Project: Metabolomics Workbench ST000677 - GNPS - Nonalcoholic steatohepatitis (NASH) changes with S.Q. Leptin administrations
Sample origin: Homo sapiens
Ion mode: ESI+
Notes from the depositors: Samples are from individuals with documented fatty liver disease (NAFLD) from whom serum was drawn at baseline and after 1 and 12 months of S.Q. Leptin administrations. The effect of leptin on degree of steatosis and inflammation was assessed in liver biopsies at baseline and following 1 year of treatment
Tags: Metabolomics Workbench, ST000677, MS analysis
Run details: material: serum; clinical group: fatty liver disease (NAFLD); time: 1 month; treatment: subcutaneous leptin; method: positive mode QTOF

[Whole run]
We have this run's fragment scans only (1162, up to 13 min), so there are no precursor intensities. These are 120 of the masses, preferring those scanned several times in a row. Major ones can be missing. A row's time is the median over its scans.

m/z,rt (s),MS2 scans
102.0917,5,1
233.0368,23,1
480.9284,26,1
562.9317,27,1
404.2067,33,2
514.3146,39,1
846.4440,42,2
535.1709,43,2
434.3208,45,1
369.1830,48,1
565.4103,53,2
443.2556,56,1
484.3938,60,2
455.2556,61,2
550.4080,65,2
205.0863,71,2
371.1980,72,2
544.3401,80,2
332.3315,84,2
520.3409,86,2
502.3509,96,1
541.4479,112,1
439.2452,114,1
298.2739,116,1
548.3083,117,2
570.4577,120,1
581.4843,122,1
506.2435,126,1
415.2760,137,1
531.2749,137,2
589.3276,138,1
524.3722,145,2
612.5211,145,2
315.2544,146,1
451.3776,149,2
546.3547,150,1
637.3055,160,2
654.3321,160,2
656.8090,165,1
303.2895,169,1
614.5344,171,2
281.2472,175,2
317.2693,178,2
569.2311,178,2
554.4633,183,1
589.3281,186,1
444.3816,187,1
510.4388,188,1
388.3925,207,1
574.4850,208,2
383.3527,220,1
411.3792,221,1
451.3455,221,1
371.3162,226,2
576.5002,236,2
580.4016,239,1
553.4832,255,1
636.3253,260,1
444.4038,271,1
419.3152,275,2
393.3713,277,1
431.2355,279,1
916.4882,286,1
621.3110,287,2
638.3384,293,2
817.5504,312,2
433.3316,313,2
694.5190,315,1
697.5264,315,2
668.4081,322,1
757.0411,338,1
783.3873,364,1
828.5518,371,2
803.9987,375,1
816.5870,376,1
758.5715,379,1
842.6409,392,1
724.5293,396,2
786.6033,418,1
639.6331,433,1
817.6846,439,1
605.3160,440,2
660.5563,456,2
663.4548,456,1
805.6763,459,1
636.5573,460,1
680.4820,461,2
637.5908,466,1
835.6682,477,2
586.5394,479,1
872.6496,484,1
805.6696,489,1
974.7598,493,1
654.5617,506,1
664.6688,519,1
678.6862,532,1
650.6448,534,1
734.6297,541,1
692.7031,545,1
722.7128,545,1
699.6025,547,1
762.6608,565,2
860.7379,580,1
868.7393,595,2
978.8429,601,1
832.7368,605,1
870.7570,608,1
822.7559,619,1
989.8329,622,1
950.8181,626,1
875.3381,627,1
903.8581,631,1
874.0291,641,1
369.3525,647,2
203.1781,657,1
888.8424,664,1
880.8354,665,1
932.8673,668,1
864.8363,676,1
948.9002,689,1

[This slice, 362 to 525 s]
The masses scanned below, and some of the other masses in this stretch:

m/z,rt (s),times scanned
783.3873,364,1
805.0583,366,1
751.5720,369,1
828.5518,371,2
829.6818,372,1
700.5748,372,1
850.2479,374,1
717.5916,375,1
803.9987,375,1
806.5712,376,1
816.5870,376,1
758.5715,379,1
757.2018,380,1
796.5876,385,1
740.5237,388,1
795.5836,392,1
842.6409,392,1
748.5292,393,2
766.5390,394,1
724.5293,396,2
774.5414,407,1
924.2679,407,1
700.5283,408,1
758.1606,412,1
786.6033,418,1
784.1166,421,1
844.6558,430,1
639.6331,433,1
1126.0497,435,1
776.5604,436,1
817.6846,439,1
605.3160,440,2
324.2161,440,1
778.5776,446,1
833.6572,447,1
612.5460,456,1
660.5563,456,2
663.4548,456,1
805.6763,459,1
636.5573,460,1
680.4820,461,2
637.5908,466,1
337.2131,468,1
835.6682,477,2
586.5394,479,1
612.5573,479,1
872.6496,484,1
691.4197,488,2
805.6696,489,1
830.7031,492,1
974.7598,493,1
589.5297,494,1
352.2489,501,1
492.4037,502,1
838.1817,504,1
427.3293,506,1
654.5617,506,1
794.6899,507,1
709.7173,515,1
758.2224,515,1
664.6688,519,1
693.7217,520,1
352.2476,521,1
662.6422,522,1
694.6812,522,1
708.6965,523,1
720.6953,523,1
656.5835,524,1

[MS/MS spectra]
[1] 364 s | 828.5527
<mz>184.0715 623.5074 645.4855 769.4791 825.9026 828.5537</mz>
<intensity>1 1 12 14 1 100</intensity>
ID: Likely formula C46H80NO8P ([M+Na]+, ion C46H80NNaO8P+). Estimated probability 0.92. Likely class: Glycerophospholipids.
Assigned peaks: m/z 769.4791 C43H71NaO8P+ (C3H9N lost) | m/z 828.5537 precursor

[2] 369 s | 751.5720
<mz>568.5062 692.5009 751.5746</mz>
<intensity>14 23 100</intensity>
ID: [M+Na]+ of SM 36:2;O2, C41H81N2O6P. Estimated probability 0.96.
Assigned peaks: m/z 692.5009 C38H72NNaO6P+ (C3H9N lost) | m/z 751.5746 precursor

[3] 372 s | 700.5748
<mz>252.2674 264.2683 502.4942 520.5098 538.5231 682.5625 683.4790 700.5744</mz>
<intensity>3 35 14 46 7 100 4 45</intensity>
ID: HexCer 18:1;O2/16:0, C40H77NO8, [M+H]+; hexosylceramide by its class-specific fragments.
Assigned peaks: m/z 264.2683 C18H34N+ | m/z 520.5098 C34H66NO2+ | m/z 682.5625 C40H76NO7+ (H2O lost) | m/z 700.5744 precursor

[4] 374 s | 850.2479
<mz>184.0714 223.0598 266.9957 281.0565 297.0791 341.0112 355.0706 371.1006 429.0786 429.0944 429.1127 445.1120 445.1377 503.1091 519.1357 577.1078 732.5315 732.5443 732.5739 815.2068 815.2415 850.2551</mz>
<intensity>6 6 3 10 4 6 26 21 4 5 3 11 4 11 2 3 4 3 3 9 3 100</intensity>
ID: Reads as siloxane background ion. A better scan would help confirm this. Estimated probability 0.92.

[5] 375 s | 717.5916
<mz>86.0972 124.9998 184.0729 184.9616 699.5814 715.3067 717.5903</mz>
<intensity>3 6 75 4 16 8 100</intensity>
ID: Lipid: SM 35:1;O2 (C40H81N2O6P, [M+H]+).
Assigned peaks: m/z 124.9998 C2H6O4P+ | m/z 184.0729 C5H15NO4P+ | m/z 699.5814 C40H80N2O5P+ (H2O lost) | m/z 717.5903 precursor

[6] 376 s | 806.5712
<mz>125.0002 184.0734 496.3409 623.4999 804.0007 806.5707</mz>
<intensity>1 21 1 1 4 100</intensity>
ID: PC 38:6, C46H80NO8P, [M+H]+; phosphatidylcholine by its class-specific fragments. Only the total of carbons and double bonds is known.
Assigned peaks: m/z 125.0002 C2H6O4P+ | m/z 184.0734 C5H15NO4P+ | m/z 806.5707 precursor

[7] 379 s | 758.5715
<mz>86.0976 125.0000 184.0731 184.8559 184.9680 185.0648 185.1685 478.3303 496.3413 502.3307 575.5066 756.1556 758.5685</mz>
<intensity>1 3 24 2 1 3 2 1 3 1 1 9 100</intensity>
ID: [M+H]+ of PC 34:2, C42H80NO8P (rule-based lipid annotation). Only the total of carbons and double bonds is known.
Assigned peaks: m/z 125.0000 C2H6O4P+ | m/z 184.0731 C5H15NO4P+ | m/z 478.3303 C24H49NO6P+ | m/z 496.3413 C24H51NO7P+ | m/z 502.3307 C26H49NO6P+ | m/z 758.5685 precursor

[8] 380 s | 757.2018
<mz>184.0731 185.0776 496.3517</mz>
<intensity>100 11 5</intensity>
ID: No annotation.

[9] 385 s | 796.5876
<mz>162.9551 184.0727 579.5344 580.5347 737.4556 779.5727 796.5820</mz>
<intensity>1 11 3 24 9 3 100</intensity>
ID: Tentative composition C45H83NO8P+. Estimated probability 0.65.
Assigned peaks: m/z 184.0727 C5H15NO4P+ | m/z 579.5344 C37H71O4+ | m/z 796.5820 precursor

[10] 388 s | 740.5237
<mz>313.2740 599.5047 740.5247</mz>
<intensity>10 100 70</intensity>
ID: Composition C41H75NO8P+; not identified further. Estimated probability 1.00. Likely class: Glycerophospholipids.
Assigned peaks: m/z 313.2740 C19H37O3+ | m/z 599.5047 C39H67O4+ | m/z 740.5247 precursor

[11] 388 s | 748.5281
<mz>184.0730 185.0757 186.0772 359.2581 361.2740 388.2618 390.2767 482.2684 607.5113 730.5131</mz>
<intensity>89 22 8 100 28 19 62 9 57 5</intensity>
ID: Composition C43H75NO7P+; not identified further. Estimated probability 1.00. Likely class: Glycerophospholipids.
Assigned peaks: m/z 184.0730 C5H15NO4P+ | m/z 359.2581 C23H35O3+ | m/z 361.2740 C23H37O3+ | m/z 482.2684 C25H41NO6P+ | m/z 607.5113 C41H67O3+ | m/z 730.5131 C43H73NO6P+ (H2O lost)

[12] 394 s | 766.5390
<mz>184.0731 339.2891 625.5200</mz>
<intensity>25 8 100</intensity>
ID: Composition C43H77NO8P+; not identified further. Estimated probability 1.00. Likely class: Glycerophospholipids.
Assigned peaks: m/z 184.0731 C5H15NO4P+ | m/z 339.2891 C21H39O3+ | m/z 625.5200 C41H69O4+

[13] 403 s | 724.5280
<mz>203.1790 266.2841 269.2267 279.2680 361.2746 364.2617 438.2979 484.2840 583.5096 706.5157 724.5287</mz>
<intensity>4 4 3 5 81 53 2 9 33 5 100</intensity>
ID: Composition C41H75NO7P+; not identified further. Estimated probability 1.00. Likely class: Glycerophospholipids.
Assigned peaks: m/z 203.1790 C15H23+ | m/z 266.2841 C18H36N+ | m/z 269.2267 C20H29+ | m/z 279.2680 C19H35O+ | m/z 361.2746 C23H37O3+ | m/z 484.2840 C25H43NO6P+ | m/z 583.5096 C39H67O3+ | m/z 706.5157 C41H73NO6P+ (H2O lost) | m/z 724.5287 precursor

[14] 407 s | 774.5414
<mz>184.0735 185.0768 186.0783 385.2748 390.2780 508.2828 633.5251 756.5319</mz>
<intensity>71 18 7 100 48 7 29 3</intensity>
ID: Composition C45H77NO7P+; not identified further. Estimated probability 1.00. Likely class: Glycerophospholipids.
Assigned peaks: m/z 184.0735 C5H15NO4P+ | m/z 385.2748 C25H37O3+ | m/z 508.2828 C27H43NO6P+ | m/z 633.5251 C43H69O3+

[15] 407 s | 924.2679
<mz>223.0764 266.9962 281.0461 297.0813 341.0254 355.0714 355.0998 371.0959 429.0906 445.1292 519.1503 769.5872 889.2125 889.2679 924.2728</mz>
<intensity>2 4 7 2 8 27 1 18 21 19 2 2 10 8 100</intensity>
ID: Reads as siloxane background ion. A better scan would help confirm this. Estimated probability 0.93.

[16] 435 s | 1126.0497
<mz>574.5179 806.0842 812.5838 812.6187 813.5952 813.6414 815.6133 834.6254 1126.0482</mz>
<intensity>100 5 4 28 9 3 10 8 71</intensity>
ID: Tentative composition C70H138N2NaO6+. Another ion of the same compound would help confirm this. Some main peaks are unassigned, so the spectrum may be mixed.

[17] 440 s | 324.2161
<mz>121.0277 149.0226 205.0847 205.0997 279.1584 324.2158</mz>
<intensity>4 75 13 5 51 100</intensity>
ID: Mass differences fit C2H7N to 279.1584. Formula candidates: C18H30NO4+, score 0.40.

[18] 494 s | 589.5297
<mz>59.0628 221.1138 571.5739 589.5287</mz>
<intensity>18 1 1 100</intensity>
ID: Tentative composition C37H69N2O3+. Another ion of the same compound would help confirm this.

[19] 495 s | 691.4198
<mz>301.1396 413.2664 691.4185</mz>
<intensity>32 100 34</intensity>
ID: Tentative composition C40H60NaO8+. Estimated probability 0.55.
Assigned peaks: m/z 301.1396 C16H22NaO4+ | m/z 691.4185 precursor

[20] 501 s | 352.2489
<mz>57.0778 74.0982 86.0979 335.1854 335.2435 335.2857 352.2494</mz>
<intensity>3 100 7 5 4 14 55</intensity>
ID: Composition C20H34NO4+; not identified further. A better scan would help confirm this.

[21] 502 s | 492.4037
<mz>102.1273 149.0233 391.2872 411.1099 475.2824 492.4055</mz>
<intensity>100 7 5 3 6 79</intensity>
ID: Tentative composition C30H54NO4+. A better scan would help confirm this. Estimated probability 0.73.
Assigned peaks: m/z 102.1273 C6H16N+ | m/z 149.0233 C8H5O3+ | m/z 492.4055 precursor

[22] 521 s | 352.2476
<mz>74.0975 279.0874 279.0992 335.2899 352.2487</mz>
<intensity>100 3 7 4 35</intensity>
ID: Composition C20H34NO4+; not identified further. A better scan would help confirm this.

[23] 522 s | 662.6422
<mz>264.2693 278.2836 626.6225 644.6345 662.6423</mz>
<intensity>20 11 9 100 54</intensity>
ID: A weak lead: Cer 43:2;O2, C43H83NO3, [M+H]+. Estimated probability 0.58.
Assigned peaks: m/z 264.2693 C18H34N+ | m/z 278.2836 C19H36N+ | m/z 626.6225 C43H80NO+ (2 H2O lost) | m/z 644.6345 C43H82NO2+ (H2O lost) | m/z 662.6423 precursor

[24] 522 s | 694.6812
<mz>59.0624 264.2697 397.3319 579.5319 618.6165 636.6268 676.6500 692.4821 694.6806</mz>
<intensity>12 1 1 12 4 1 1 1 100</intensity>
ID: Reads as inorganic or metal-containing ion. Estimated probability 0.80.

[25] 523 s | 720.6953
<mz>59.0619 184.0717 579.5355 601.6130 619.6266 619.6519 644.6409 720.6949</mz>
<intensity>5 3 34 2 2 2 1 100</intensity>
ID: Tentative composition C48H91NNaO+. A better scan would help confirm this. Estimated probability 0.72.
Assigned peaks: m/z 579.5355 C38H70NNaO+• | m/z 720.6949 precursor

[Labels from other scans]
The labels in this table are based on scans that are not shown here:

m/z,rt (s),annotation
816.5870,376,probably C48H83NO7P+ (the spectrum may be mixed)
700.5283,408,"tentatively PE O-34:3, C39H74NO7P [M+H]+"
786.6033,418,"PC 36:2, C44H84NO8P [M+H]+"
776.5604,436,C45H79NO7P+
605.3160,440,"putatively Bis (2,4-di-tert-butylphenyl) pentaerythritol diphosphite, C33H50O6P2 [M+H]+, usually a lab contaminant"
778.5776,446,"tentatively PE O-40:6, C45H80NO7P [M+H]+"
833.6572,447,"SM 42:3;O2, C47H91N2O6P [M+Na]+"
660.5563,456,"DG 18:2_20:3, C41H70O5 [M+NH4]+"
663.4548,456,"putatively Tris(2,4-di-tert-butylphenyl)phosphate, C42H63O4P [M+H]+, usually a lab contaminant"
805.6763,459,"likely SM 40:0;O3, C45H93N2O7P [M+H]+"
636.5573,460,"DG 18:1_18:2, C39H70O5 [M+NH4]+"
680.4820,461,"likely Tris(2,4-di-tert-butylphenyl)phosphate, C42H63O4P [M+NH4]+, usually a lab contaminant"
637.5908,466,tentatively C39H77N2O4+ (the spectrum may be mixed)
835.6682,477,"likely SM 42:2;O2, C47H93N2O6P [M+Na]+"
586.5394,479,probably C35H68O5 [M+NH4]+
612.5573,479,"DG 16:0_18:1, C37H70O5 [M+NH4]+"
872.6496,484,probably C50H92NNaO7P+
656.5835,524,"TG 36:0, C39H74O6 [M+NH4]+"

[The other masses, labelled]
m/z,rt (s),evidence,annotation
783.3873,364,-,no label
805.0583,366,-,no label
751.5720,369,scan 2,"SM 36:2;O2, C41H81N2O6P [M+Na]+"
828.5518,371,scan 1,probably C46H80NO8P [M+Na]+
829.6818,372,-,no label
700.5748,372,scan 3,"HexCer 18:1;O2/16:0, C40H77NO8 [M+H]+"
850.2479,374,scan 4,probably a siloxane background ion
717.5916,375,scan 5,"SM 35:1;O2, C40H81N2O6P [M+H]+"
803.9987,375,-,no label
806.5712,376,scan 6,"PC 38:6, C46H80NO8P [M+H]+"
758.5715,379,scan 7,"PC 34:2, C42H80NO8P [M+H]+"
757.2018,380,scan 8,no label
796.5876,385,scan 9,tentatively C45H83NO8P+
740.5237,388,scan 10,C41H75NO8P+
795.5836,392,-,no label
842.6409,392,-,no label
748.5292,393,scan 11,C43H75NO7P+
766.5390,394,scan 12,C43H77NO8P+
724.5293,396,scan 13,C41H75NO7P+
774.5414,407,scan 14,C45H77NO7P+
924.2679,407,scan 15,probably a siloxane background ion
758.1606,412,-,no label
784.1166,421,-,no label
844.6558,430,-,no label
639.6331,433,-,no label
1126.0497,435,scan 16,tentatively C70H138N2NaO6+ (the spectrum may be mixed)
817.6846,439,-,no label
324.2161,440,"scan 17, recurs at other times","no label (perhaps background, or a peak's tail)"
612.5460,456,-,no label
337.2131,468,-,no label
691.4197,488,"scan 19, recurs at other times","tentatively C40H60NaO8+ (perhaps background, or a peak's tail)"
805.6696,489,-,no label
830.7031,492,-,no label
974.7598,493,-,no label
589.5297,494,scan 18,tentatively C37H69N2O3+
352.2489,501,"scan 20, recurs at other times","probably C20H34NO4+ (perhaps background, or a peak's tail)"
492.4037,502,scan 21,tentatively C30H54NO4+
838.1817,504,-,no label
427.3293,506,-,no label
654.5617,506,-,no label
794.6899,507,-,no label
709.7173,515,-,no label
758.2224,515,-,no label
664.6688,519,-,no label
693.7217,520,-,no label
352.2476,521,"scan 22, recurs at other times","probably C20H34NO4+ (perhaps background, or a peak's tail)"
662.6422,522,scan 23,"tentatively Cer 43:2;O2, C43H83NO3 [M+H]+"
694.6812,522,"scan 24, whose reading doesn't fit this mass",no label
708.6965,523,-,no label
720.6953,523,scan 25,tentatively C48H91NNaO+